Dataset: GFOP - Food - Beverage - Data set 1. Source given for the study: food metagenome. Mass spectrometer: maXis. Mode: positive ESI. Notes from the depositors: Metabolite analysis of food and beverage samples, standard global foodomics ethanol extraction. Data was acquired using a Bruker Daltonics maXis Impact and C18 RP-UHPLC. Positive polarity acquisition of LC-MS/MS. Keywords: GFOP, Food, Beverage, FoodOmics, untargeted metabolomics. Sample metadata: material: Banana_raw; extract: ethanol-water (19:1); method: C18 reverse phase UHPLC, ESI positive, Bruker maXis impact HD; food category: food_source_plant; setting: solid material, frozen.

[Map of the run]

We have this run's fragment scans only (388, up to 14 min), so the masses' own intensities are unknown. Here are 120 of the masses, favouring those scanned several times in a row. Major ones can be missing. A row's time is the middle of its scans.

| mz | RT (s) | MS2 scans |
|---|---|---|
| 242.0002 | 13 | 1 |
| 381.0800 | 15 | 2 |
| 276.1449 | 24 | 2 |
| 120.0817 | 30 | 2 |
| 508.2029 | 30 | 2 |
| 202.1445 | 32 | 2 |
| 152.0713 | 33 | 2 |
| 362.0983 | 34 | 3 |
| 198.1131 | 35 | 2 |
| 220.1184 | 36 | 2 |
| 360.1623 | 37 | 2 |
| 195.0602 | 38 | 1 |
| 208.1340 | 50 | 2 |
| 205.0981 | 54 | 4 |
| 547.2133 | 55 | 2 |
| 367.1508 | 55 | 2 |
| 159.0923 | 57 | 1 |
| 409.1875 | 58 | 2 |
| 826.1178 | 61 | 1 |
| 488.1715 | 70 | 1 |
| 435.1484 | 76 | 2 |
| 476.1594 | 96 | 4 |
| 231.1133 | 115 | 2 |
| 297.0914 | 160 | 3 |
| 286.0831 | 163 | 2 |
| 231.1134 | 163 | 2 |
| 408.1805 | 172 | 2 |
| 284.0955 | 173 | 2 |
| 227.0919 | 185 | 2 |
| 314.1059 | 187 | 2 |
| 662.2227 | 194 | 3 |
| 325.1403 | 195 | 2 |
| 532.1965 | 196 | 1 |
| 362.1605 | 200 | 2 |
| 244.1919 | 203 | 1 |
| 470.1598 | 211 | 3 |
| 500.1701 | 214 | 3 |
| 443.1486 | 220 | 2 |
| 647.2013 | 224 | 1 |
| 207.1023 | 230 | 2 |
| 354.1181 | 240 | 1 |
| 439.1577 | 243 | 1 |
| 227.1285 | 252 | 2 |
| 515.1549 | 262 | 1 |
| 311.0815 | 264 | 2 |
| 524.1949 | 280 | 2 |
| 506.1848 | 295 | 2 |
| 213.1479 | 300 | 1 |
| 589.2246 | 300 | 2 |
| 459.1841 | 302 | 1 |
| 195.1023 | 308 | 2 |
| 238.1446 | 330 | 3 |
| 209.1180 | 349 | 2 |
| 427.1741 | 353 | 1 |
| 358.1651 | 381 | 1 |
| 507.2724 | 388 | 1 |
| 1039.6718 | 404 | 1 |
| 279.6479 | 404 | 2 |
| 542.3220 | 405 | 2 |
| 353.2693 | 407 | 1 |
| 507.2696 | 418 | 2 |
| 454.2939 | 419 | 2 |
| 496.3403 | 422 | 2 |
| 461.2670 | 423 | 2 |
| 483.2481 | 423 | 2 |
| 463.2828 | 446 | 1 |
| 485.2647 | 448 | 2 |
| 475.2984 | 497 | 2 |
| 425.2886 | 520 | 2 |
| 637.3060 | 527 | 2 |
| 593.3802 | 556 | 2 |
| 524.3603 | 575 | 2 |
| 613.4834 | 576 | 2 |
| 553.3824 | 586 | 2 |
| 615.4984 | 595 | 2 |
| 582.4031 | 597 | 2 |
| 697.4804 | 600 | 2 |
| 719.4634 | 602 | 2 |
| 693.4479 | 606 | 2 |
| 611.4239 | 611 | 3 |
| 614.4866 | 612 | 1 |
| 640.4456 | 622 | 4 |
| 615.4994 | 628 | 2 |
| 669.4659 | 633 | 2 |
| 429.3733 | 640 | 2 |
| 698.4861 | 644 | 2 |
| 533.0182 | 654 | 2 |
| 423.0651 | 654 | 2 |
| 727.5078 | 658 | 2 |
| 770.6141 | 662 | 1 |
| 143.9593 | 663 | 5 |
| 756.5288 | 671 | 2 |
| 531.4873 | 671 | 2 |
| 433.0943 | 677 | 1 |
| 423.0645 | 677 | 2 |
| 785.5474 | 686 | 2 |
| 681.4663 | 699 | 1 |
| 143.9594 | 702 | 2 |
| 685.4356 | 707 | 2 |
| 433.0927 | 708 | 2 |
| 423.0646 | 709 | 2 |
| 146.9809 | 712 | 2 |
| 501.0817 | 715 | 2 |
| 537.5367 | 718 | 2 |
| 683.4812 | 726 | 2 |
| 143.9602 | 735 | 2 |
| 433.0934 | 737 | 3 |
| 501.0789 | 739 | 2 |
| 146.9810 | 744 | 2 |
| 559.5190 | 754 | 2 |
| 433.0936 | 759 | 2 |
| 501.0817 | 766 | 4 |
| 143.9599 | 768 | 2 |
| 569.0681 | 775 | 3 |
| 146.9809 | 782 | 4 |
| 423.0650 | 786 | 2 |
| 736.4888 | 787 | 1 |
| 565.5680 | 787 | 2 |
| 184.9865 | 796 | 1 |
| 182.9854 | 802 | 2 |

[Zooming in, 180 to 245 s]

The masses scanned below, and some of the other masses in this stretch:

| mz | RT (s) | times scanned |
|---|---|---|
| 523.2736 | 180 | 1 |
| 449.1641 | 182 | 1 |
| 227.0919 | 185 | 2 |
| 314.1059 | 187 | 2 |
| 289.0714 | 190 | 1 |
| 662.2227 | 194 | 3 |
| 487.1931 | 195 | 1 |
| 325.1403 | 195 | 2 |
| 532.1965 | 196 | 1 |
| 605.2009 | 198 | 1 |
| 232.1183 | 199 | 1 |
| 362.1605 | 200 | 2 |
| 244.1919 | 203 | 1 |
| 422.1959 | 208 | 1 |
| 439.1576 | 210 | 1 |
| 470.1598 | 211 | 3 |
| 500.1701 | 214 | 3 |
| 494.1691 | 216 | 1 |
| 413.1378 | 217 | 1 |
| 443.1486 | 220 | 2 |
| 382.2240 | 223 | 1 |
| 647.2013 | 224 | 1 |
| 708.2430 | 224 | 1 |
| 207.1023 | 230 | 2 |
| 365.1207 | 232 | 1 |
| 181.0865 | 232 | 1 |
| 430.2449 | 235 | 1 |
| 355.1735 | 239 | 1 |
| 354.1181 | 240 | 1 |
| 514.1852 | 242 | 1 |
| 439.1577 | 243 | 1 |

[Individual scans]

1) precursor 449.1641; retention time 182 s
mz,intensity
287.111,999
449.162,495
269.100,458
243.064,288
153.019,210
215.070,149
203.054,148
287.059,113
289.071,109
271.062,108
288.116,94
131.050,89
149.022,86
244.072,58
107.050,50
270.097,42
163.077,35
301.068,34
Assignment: Ion formula probably C17H30NaO12+. A better scan would help confirm this.
Annotated peaks: 449.162 C17H30NaO12+ (precursor); 287.111 C11H20NaO7+; 269.100 C11H18NaO6+; 203.054 C6H12NaO6+; 153.019 C7H5O4+; 149.022 C6H6NaO3+; 131.050 C9H7O+; 107.050 C7H7O+

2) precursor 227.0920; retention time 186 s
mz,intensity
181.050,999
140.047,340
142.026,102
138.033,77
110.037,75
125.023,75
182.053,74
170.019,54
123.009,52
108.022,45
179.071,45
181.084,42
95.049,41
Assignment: Ion C11H15O5+, likely [M+H]+ of C11H14O5; structure open.

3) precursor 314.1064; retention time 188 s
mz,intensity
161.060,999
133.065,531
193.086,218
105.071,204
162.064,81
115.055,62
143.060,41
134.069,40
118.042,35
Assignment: Ion formula C14H20NO5S+; adduct and structure open.
Annotated peaks: 193.086 C11H13O3+; 161.060 C10H9O2+; 133.065 C9H9O+; 115.055 C9H7+; 105.071 C8H9+

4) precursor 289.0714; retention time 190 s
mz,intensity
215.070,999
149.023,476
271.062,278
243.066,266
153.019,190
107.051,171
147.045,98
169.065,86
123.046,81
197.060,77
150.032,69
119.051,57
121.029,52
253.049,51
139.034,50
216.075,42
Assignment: Ion formula C15H13O6+; adduct and structure open. Another ion of the same compound would help confirm this.

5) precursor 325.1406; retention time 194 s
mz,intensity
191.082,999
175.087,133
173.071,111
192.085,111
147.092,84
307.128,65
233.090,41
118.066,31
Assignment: Ion formula C15H21N2O6+; adduct and structure open.
Annotated peaks: 191.082 C10H11N2O2+; 175.087 C10H11N2O+; 173.071 C10H9N2O+; 147.092 C9H11N2+

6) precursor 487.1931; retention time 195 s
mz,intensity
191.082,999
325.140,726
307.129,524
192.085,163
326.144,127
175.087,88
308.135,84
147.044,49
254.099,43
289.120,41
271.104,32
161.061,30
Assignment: Ion C21H31N2O11+, likely [M+H]+ of C21H30N2O11; structure open. Likely class: Diazanaphthalenes.
Annotated peaks: 325.140 C15H21N2O6+; 307.129 C15H19N2O5+; 289.120 C15H17N2O4+; 254.099 C19H12N+; 191.082 C10H11N2O2+; 175.087 C10H11N2O+; 147.044 C9H7O2+

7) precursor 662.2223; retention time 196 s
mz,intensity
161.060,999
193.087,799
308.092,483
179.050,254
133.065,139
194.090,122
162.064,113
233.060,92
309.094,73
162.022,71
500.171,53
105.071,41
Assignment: Ion C27H40N3O14S+, likely [M+H]+ of C27H39N3O14S; structure open.
Annotated peaks: 193.087 C11H13O3+; 162.022 C5H8NO3S+; 161.060 C10H9O2+; 133.065 C9H9O+; 105.071 C8H9+
Ranked candidates for C27H39N3O14S [M+H]+: COc1cc(C=CCSCC(NC(=O)CCC(N)C(=O)O)C(=O)NCC(=O)O)cc(OC)c1OC1OC(CO)C(O)C(O)C1O (in silico), p=0.21; not listed, p=0.79

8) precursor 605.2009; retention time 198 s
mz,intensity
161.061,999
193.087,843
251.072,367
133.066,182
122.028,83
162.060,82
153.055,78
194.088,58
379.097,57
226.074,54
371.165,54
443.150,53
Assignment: Candidate ion formulas, none certain: C29H37N2O8S2+ 0.11.

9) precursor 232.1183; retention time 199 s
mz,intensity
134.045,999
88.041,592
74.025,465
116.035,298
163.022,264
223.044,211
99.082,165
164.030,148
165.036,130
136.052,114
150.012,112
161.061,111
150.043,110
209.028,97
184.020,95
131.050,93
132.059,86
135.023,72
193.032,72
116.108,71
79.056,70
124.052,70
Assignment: Ion C10H18NO5+, likely [M+H]+ of C10H17NO5; structure open. Much of the strong signal is not assigned to this ion.

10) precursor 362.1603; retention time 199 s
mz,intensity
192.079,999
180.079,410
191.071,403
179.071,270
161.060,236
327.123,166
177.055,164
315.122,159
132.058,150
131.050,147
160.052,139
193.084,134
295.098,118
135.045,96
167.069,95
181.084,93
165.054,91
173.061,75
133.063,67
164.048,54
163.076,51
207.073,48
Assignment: Ion C19H24NO6+, likely [M+NH4]+ of C19H20O6; structure open.
Annotated peaks: 327.123 C19H19O5+ loss of H2O + NH3; 295.098 C18H15O4+; 192.079 C11H12O3+•; 191.071 C11H11O3+; 180.079 C10H12O3+•; 179.071 C10H11O3+; 177.055 C10H9O3+; 173.061 C11H9O2+; 163.076 C10H11O2+; 161.060 C10H9O2+; 160.052 C10H8O2+•; 135.045 C8H7O2+; 132.058 C9H8O+•; 131.050 C9H7O+

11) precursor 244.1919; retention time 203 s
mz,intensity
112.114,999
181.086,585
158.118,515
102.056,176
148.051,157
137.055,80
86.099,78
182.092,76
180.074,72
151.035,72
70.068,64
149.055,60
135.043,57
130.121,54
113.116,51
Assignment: Ion formula C13H26NO3+; adduct and structure open. Much of the strong signal is not assigned to this ion.

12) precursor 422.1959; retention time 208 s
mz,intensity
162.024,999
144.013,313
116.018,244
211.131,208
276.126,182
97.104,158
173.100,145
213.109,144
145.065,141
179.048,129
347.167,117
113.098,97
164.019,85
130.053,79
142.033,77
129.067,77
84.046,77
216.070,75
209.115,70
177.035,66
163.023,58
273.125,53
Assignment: Ion C17H32N3O7S+, likely [M+H]+ of C17H31N3O7S; structure open. Likely class: Carboxylic acids and derivatives.
Annotated peaks: 347.167 C15H27N2O5S+ loss of C2H5NO2; 276.126 C15H18NO4+; 273.125 C15H17N2O3+; 216.070 C9H14NO3S+; 213.109 C6H17N2O6+; 211.131 C7H19N2O5+; 209.115 C7H17N2O5+; 173.100 C9H17OS+; 164.019 C4H6NO6+; 163.023 C9H7OS+; 162.024 C5H8NO3S+; 145.065 C10H9O+; 144.013 C5H6NO2S+; 142.033 C6H8NOS+; 129.067 C5H9N2O2+; 116.018 C4H6NOS+; 113.098 C7H13O+
Ranked candidates for C17H31N3O7S [M+H]+: CCCCC(CCO)SCC(NC(=O)CCC(N)C(=O)O)C(=O)NCC(=O)O (in silico), p=0.10; CCCC(C)(CCO)SCC(NC(=O)CCC(N)C(=O)O)C(=O)NCC(=O)O, p=0.08; CCCCCC(CO)SCC(NC(=O)CCC(N)C(=O)O)C(=O)NCC(=O)O (in silico), p=0.06; CCCCCC(O)CSCC(NC(=O)CCC(N)C(=O)O)C(=O)NCC(=O)O (in silico), p=0.05; not listed, p=0.71

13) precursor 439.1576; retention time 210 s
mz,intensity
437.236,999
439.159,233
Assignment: Ion formula probably C19H28NaO10+. Another ion of the same compound would help confirm this. Much of the strong signal is not assigned to this ion.

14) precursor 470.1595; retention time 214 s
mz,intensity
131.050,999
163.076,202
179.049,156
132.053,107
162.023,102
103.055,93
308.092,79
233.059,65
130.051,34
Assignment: Ion C20H28N3O8S+, likely [M+H]+ of C20H27N3O8S; structure open.
Annotated peaks: 308.092 C10H18N3O6S+; 233.059 C8H13N2O4S+; 163.076 C10H11O2+; 162.023 C5H8NO3S+; 131.050 C9H7O+; 103.055 C8H7+
Ranked candidates for C20H27N3O8S [M+H]+: COc1cc(C=CCSCC(NC(=O)CCC(N)C(=O)O)C(=O)NCC(=O)O)ccc1O, p=0.23; COc1cc(C=CCNC(CCC(=O)NC(CS)C(=O)NCC(=O)O)C(=O)O)ccc1O (in silico), p=0.05; not listed, p=0.72

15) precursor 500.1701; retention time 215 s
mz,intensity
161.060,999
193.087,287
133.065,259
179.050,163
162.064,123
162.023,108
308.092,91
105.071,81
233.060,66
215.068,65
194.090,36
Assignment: Ion C21H30N3O9S+, likely [M+H]+ of C21H29N3O9S; structure open. Likely class: Carboxylic acids and derivatives.
Annotated peaks: 233.060 C8H13N2O4S+; 215.068 C8H11N2O5+; 193.087 C11H13O3+; 162.023 C5H8NO3S+; 161.060 C10H9O2+; 133.065 C9H9O+; 105.071 C8H9+
Ranked candidates for C21H29N3O9S [M+H]+: S-sinapylglutathione, COc1cc(C=CCSCC(NC(=O)CCC(N)C(=O)O)C(=O)NCC(=O)O)cc(OC)c1O, p=0.43; sinapyl-glutathione, COc1cc(C=CCNC(CCC(=O)NC(CS)C(=O)NCC(=O)O)C(=O)O)cc(OC)c1O, p=0.06; not listed, p=0.51

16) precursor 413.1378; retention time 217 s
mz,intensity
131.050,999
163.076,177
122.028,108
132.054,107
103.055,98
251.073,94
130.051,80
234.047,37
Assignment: C18H24N2O7S, [M+H]+, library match (level 2). SMILES C(=Cc1ccc(O)c(OC)c1)CNC(CCC(=O)NC(CS)C(=O)O)C(=O)O.
Annotated peaks: 163.076 C10H11O2+ from *CC=Cc1ccc(O)c(OC)c1; 131.050 C9H7O+; 130.051 C5H8NO3+; 122.028 C3H8NO2S+; 103.055 C8H7+

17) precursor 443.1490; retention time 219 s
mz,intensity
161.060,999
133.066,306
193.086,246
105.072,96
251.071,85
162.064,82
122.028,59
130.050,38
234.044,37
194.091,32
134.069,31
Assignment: Ion C19H27N2O8S+, likely [M+H]+ of C19H26N2O8S; structure open.
Annotated peaks: 193.086 C11H13O3+; 161.060 C10H9O2+; 133.066 C9H9O+; 122.028 C3H8NO2S+; 105.072 C8H9+
Ranked candidates for C19H26N2O8S [M+H]+: N-gamma-glutamyl-S-sinapyl-cysteine, COc1cc(C=CCSCC(NC(=O)CCC(N)C(=O)O)C(=O)O)cc(OC)c1O, p=0.27; not listed, p=0.73

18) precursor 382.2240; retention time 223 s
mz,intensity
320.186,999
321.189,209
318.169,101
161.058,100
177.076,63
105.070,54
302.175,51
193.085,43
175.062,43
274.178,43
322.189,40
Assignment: Ion formula probably C20H32NO6+.
Annotated peaks: 320.186 C18H26NO4+ loss of C2H6O2; 302.175 C18H24NO3+; 105.070 C8H9+

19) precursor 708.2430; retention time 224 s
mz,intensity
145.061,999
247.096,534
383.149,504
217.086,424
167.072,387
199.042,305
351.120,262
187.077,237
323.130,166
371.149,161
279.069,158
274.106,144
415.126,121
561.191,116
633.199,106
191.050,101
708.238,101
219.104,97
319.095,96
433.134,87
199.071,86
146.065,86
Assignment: Ion formula probably C33H40NO16+. The selected precursor is its M+2 isotope peak.

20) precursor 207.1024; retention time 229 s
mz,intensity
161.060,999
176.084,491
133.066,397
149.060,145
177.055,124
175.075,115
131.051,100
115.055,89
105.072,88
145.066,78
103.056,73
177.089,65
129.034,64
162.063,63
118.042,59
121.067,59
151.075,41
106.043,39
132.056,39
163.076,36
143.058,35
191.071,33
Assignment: Level 3: related to the [M+H-H2O]+ ion of 3,4,5-Trimethoxycinnamic acid, COc1cc(C=CC(=O)O)cc(OC)c1OC, with +H2 -O (-13.9793 Da). That gives C12H15O3+. Treat the relationship as a lead only.
Annotated peaks: 191.071 C11H11O3+ loss of CH4; 177.055 C10H9O3+ loss of C2H6; 176.084 C11H12O2+•; 163.076 C10H11O2+ loss of C2H4O; 161.060 C10H9O2+ loss of C2H6O; 149.060 C9H9O2+ loss of C3H6O; 145.066 C10H9O+ loss of C2H6O2; 133.066 C9H9O+ loss of C3H6O2; 131.051 C9H7O+ loss of C3H8O2; 129.034 C9H5O+; 115.055 C9H7+ loss of C3H8O3; 103.056 C8H7+

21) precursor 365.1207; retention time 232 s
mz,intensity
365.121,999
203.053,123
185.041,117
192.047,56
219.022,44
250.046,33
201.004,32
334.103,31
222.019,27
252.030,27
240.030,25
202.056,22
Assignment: Ion formula probably C16H22NaO8+. A better scan would help confirm this.

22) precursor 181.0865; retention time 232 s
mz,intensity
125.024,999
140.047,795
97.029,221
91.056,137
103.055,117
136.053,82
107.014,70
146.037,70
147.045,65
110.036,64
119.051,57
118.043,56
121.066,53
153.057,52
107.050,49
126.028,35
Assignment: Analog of 4-Allyl-2,6-dimethoxyphenol (C=CCc1cc(OC)c(O)c(OC)c1); mass difference -14.0157, -CH2. That gives C10H12O3 ([M+H]+). Treat the relationship as a lead only.
Annotated peaks: 140.047 C7H8O3+•; 125.024 C6H5O3+ loss of C4H8; 121.066 C8H9O+ loss of C2H4O2; 119.051 C8H7O+ loss of C2H6O2; 107.050 C7H7O+ loss of C3H6O2; 103.055 C8H7+ loss of C2H6O3; 97.029 C5H5O2+ loss of C5H8O; 91.056 C7H7+ loss of C3H6O3

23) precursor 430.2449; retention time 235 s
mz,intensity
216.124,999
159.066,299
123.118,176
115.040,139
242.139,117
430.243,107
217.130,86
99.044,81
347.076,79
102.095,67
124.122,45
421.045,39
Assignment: Likely COC(=O)CCC(=O)OCCN1C(C)(C)CC(OC(=O)CCC(=O)OC)CC1(C)C (C21H35NO8, [M+H]+). Likely class: Carboxylic acids and derivatives.
Annotated peaks: 430.243 C21H36NO8+ (precursor); 242.139 C12H20NO4+; 216.124 C10H18NO4+; 159.066 C7H11O4+ from *CCOC(=O)CCC(=O)OC; 123.118 C9H15+; 115.040 C5H7O3+ from *C(=O)CCC(=O)OC; 99.044 C5H7O2+
Ranked candidates for C21H35NO8 [M+H]+: COC(=O)CCC(=O)OCCN1C(C)(C)CC(OC(=O)CCC(=O)OC)CC1(C)C, p=0.78; not listed, p=0.22

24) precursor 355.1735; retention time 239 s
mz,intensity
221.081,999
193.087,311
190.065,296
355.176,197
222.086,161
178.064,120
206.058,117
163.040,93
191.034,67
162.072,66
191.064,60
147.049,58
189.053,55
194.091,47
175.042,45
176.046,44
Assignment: Ion C16H28NaO7+, likely [M+Na]+ of C16H28O7; structure open. Another ion of the same compound would help confirm this.
Annotated peaks: 355.176 C16H28NaO7+ (precursor); 221.081 C10H14NaO4+; 193.087 C11H13O3+; 190.065 C11H10O3+•; 178.064 C10H10O3+•; 163.040 C9H7O3+

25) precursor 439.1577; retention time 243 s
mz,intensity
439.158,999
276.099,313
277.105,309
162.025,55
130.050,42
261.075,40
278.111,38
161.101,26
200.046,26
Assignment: Losses from the precursor: C6H10O5 to 277.105. Low-mass fragments fit 130.050 C5H8NO3+.

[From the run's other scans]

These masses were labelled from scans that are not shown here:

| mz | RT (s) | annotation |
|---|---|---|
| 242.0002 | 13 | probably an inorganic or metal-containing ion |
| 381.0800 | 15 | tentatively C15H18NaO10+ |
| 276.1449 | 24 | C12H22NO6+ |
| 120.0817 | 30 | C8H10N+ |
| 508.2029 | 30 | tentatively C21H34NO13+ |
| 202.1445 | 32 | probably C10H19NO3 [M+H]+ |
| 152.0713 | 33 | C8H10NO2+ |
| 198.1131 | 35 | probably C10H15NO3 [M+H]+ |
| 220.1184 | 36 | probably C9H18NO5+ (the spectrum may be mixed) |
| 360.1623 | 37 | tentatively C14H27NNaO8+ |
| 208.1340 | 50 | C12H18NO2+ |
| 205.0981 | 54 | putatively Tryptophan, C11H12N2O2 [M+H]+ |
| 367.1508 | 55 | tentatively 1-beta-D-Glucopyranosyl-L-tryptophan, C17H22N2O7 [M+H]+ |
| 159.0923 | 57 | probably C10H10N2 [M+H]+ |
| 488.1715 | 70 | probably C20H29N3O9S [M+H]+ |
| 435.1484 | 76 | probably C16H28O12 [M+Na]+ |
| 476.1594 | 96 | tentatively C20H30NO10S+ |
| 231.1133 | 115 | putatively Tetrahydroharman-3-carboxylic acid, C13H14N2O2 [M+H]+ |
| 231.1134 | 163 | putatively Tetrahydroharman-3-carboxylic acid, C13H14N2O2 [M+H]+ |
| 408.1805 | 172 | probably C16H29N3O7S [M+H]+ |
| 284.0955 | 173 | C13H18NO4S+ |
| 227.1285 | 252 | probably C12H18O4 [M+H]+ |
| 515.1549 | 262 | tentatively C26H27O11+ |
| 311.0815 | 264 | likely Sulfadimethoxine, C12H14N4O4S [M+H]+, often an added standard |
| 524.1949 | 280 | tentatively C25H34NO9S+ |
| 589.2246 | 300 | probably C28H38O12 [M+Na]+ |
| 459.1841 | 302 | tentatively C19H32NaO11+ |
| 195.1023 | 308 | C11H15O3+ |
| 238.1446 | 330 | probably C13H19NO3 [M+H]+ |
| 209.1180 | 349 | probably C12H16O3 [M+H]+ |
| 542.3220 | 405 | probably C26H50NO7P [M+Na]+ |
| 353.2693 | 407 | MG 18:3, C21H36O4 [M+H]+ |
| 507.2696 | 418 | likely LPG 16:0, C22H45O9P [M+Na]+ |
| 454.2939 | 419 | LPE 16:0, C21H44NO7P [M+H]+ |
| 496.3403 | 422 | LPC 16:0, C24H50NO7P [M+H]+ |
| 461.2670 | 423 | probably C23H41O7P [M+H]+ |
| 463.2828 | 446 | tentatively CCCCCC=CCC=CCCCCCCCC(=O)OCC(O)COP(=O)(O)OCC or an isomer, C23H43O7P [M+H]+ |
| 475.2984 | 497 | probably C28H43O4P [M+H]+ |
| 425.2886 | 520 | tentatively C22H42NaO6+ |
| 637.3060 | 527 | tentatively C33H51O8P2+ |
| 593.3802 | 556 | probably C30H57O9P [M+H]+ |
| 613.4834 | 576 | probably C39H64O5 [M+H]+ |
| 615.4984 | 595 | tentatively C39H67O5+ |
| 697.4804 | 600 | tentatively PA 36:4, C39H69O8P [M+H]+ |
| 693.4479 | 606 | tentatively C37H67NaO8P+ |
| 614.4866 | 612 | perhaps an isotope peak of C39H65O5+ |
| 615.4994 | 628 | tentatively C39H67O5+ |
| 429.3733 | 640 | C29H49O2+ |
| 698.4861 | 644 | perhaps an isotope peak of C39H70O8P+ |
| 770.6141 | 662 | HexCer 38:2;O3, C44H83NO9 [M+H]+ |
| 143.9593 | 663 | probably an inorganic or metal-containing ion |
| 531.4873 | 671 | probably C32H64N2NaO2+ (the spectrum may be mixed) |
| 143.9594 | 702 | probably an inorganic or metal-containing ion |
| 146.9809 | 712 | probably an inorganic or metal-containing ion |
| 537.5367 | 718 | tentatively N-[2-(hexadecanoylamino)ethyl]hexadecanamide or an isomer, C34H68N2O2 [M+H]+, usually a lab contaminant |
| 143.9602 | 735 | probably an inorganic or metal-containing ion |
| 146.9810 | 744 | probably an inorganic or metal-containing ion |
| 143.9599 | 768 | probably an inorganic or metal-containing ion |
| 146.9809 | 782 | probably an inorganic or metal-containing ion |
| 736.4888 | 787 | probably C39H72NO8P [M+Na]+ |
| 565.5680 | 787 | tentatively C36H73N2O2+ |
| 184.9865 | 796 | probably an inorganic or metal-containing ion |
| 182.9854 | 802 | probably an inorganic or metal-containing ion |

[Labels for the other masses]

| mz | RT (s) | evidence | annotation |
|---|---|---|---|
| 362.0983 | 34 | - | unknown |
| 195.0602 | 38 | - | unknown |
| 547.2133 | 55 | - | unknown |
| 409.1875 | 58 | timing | probably [2M+H]+ of the molecule that gives 205.0981 (putatively Tryptophan) |
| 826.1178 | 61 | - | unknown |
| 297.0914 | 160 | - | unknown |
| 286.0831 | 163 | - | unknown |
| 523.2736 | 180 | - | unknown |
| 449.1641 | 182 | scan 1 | tentatively C17H30NaO12+ |
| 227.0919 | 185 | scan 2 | probably C11H14O5 [M+H]+ |
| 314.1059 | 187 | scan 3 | C14H20NO5S+ |
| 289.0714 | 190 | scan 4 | probably C15H13O6+ |
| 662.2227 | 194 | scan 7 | probably C27H39N3O14S [M+H]+ |
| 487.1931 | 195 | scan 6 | probably C21H30N2O11 [M+H]+ |
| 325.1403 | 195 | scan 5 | C15H21N2O6+ |
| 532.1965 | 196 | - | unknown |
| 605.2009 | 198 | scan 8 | unknown |
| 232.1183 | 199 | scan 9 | probably C10H17NO5 [M+H]+ (the spectrum may be mixed) |
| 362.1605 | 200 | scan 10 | probably C19H20O6 [M+NH4]+ |
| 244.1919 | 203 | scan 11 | probably C13H26NO3+ (the spectrum may be mixed) |
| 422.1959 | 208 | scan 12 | probably C17H31N3O7S [M+H]+ |
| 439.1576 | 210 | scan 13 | tentatively C19H28NaO10+ (the spectrum may be mixed) |
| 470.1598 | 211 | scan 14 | probably C20H27N3O8S [M+H]+ |
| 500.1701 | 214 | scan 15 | probably C21H29N3O9S [M+H]+ |
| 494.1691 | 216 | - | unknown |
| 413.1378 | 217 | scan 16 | putatively COc1cc(C=CCNC(CCC(=O)NC(CS)C(=O)O)C(=O)O)ccc1O, C18H24N2O7S [M+H]+ |
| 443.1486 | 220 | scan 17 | probably C19H26N2O8S [M+H]+ |
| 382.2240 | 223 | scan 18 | tentatively C20H32NO6+ |
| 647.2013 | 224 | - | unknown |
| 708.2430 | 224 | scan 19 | perhaps an isotope peak of C33H40NO16+ |
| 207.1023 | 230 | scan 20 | C12H15O3+ |
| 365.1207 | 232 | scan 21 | tentatively C16H22NaO8+ |
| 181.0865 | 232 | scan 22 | probably C10H12O3 [M+H]+ |
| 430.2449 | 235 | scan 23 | likely COC(=O)CCC(=O)OCCN1C(C)(C)CC(OC(=O)CCC(=O)OC)CC1(C)C, C21H35NO8 [M+H]+, usually a lab contaminant |
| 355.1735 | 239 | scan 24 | probably C16H28O7 [M+Na]+ |
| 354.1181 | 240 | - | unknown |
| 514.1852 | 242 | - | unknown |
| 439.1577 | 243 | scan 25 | unknown |
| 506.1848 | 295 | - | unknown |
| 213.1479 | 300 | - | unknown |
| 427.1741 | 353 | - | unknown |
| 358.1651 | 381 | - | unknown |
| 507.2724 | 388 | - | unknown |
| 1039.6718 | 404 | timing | probably [2M+H]+ of the molecule that gives 542.3220 (C26H50NO7P) |
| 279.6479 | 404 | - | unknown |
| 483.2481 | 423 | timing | probably [M+Na]+ of the molecule that gives 461.2670 (C23H41O7P) |
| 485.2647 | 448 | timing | probably [M+Na]+ of the molecule that gives 463.2828 (tentatively CCCCCC=CCC=CCCCCCCCC(=O)OCC(O)COP(=O)(O)OCC or an isomer) |
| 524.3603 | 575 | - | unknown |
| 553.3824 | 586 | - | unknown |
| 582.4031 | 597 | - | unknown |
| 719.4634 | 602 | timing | probably [M+Na]+ of the molecule that gives 697.4804 (tentatively PA 36:4) |
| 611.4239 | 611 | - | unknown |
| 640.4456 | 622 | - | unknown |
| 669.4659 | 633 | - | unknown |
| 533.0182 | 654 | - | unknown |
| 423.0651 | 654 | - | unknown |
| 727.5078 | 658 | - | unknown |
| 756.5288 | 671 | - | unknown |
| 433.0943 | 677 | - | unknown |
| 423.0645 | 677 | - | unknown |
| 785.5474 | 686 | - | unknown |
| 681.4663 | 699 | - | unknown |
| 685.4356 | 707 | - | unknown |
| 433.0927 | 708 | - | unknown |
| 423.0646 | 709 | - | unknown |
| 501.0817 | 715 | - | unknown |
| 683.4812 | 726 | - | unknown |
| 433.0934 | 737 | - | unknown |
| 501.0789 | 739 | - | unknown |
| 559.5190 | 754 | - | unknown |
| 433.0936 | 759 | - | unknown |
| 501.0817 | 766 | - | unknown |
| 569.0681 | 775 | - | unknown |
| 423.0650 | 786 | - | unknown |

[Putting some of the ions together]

- At 54 s, 2 masses probably come from one molecule, putatively Tryptophan (C11H12N2O2): 205.0981 [M+H]+ and 409.1875 [2M+H]+.
- At 405 s, 2 masses probably come from one molecule, C26H50NO7P: 542.3220 [M+Na]+ and 1039.6718 [2M+H]+.
- At 423 s, 2 masses probably come from one molecule, C23H41O7P: 461.2670 [M+H]+ and 483.2481 [M+Na]+.
- At 446 s, 2 masses probably come from one molecule, tentatively CCCCCC=CCC=CCCCCCCCC(=O)OCC(O)COP(=O)(O)OCC or an isomer (C23H43O7P): 463.2828 [M+H]+ and 485.2647 [M+Na]+.
- At 600 s, 2 masses probably come from one molecule, tentatively PA 36:4 (C39H69O8P): 697.4804 [M+H]+ and 719.4634 [M+Na]+.